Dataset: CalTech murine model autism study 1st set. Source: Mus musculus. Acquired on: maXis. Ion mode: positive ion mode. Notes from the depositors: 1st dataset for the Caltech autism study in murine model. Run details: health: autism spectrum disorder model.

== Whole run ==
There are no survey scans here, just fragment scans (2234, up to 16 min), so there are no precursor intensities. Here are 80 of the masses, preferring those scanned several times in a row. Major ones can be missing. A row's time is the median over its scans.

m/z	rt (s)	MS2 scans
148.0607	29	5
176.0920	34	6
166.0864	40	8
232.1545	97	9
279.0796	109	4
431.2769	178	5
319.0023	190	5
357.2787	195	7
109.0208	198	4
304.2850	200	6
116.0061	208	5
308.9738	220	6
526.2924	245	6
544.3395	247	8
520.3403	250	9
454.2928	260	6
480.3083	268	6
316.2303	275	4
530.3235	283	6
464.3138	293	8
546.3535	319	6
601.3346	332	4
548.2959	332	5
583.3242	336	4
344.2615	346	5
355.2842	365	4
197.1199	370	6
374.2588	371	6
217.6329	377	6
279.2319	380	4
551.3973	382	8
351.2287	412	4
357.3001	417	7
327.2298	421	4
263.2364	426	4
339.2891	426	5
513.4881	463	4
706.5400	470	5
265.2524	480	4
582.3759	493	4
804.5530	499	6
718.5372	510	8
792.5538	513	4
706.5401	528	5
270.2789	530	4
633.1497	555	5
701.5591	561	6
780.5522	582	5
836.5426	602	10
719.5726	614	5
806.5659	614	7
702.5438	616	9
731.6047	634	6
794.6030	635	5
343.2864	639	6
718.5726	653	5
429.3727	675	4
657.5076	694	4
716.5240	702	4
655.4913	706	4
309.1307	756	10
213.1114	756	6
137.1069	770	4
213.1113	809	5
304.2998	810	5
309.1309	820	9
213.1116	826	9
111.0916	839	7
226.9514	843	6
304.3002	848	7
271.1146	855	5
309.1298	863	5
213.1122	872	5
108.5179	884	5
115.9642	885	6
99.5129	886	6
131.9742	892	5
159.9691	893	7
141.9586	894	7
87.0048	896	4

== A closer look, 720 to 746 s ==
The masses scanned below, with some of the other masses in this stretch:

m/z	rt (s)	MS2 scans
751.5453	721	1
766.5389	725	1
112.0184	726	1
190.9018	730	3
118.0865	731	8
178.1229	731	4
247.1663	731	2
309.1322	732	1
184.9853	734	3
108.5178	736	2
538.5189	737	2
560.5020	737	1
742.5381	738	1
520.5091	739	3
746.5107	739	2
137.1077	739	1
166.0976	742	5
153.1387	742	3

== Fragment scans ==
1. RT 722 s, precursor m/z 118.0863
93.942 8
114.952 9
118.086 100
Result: Best ion formula, uncertain: C5H12NO2+. A better scan would help confirm this.

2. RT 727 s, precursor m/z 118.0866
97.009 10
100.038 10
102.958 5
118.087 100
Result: Best ion formula, uncertain: C5H12NO2+.

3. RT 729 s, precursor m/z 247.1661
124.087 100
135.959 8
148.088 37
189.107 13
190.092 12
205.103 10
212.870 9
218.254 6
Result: Best ion formula, uncertain: C12H19N6+. A better scan would help confirm this. Estimated probability 0.90.
Annotated peaks: 148.088: C8H10N3+; 124.087: C6H10N3+

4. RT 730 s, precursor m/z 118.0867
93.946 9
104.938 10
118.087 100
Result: Best ion formula, uncertain: C5H12NO2+. A better scan would help confirm this.

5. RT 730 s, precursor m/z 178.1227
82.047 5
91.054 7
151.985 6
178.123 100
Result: Composition C11H16NO+; not identified further.

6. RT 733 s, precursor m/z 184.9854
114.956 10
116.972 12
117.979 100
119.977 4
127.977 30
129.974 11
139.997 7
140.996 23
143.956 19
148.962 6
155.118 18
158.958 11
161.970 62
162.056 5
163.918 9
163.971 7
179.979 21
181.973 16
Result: Reads as inorganic or metal-containing ion. Estimated probability 0.80.

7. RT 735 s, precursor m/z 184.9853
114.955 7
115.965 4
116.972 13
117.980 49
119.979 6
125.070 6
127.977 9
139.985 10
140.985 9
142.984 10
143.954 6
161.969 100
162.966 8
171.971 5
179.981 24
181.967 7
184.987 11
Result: Reads as inorganic or metal-containing ion. Estimated probability 0.80.

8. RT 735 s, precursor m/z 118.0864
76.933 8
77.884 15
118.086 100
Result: Best ion formula, uncertain: C5H12NO2+. A better scan would help confirm this.

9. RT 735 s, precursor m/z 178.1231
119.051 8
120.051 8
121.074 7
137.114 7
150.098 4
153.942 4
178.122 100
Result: Best ion formula, uncertain: C11H16NO+. A better scan would help confirm this.

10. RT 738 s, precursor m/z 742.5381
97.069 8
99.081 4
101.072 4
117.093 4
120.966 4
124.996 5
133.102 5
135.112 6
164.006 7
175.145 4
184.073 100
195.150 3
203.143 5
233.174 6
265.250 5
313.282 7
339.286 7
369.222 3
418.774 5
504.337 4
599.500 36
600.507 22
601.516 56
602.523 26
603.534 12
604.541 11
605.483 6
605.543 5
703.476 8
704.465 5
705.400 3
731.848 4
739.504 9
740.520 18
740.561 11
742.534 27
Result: Best ion formula, uncertain: C41H77NO8P+. A better scan would help confirm this.

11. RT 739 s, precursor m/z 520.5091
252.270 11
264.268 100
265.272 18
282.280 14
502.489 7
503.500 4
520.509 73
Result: Composition C34H66NO2+; not identified further. A better scan would help confirm this. Estimated probability 0.96.
Annotated peaks: 520.509: precursor; 282.280: C18H36NO+; 264.268: C18H34N+; 252.270: C17H34N+

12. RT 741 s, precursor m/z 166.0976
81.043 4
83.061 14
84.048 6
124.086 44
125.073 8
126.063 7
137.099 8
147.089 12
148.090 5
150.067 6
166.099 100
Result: C8H12N3O+; most likely C8H11N3O as [M+H]+. No structure assigned. Estimated probability 0.78.
Annotated peaks: 166.099: precursor; 150.067: C7H8N3O+; 124.086: C6H10N3+; 83.061: C4H7N2+

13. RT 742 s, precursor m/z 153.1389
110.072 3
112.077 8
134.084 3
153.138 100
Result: Best ion formula, uncertain: C9H17N2+. A better scan would help confirm this.

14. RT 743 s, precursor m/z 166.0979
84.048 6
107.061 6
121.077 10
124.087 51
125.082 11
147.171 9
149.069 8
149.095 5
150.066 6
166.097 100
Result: C8H12N3O+; most likely C8H11N3O as [M+H]+. No structure assigned. Estimated probability 0.71.
Annotated peaks: 166.097: precursor; 150.066: C7H8N3O+; 149.095: C8H11N3+•; 124.087: C6H10N3+; 121.077: C7H9N2+; 107.061: C6H7N2+
Structure candidates for C8H11N3O [M+H]+, most likely first: CC(=O)Nc1nc(N)ccc1C (in silico) (4%); CC(=O)Nc1cc(C)cc(N)n1 (in silico) (3%); CC(=O)Nc1ccc(C)c(N)n1 (in silico) (3%); something else (90%)

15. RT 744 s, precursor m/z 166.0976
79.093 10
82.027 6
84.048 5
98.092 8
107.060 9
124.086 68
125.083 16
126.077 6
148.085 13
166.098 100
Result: C8H12N3O+; most likely C8H11N3O as [M+H]+. No structure assigned. A better scan would help confirm this. Estimated probability 0.77.
Annotated peaks: 166.098: precursor; 124.086: C6H10N3+; 107.060: C6H7N2+
Structure candidates for C8H11N3O [M+H]+, most likely first: N-(2,5-dimethylpyrimidin-4-yl)acetamide, CC(=O)Nc1nc(C)ncc1C (in silico) (7%); CC(=O)Nc1cnc(C)nc1C (in silico) (3%); CC(=O)Nc1nc(C)cnc1C (in silico) (3%); something else (87%)

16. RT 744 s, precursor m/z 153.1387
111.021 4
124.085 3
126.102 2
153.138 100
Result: Best ion formula, uncertain: C9H17N2+.

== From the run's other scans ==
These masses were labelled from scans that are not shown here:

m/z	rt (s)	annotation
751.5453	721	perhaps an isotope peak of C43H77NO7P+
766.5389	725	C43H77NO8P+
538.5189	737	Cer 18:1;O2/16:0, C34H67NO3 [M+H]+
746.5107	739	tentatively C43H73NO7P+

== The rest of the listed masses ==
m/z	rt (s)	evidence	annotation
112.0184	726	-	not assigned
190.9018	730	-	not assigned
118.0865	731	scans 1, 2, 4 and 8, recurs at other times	tentatively C5H12NO2+ (perhaps background, or a peak's tail)
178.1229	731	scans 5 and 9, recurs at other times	probably C11H16NO+ (perhaps background, or a peak's tail)
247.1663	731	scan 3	tentatively C12H19N6+
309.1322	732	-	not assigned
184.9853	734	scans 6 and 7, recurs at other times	probably an inorganic or metal-containing ion (perhaps background, or a peak's tail)
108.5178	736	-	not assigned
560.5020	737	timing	probably [M+Na]+ of the molecule that gives 538.5189 (Cer 18:1;O2/16:0)
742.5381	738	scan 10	tentatively C41H77NO8P+
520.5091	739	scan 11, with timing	probably [M+H-H2O]+ of the molecule that gives 538.5189 (Cer 18:1;O2/16:0)
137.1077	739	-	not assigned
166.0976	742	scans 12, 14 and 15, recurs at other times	probably C8H11N3O [M+H]+ (perhaps background, or a peak's tail)
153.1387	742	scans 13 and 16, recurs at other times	tentatively C9H17N2+ (perhaps background, or a peak's tail)

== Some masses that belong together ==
- At 737 s, 3 masses probably come from one molecule, Cer 18:1;O2/16:0 (C34H67NO3): 538.5189 [M+H]+, 560.5020 [M+Na]+ and 520.5091 [M+H-H2O]+.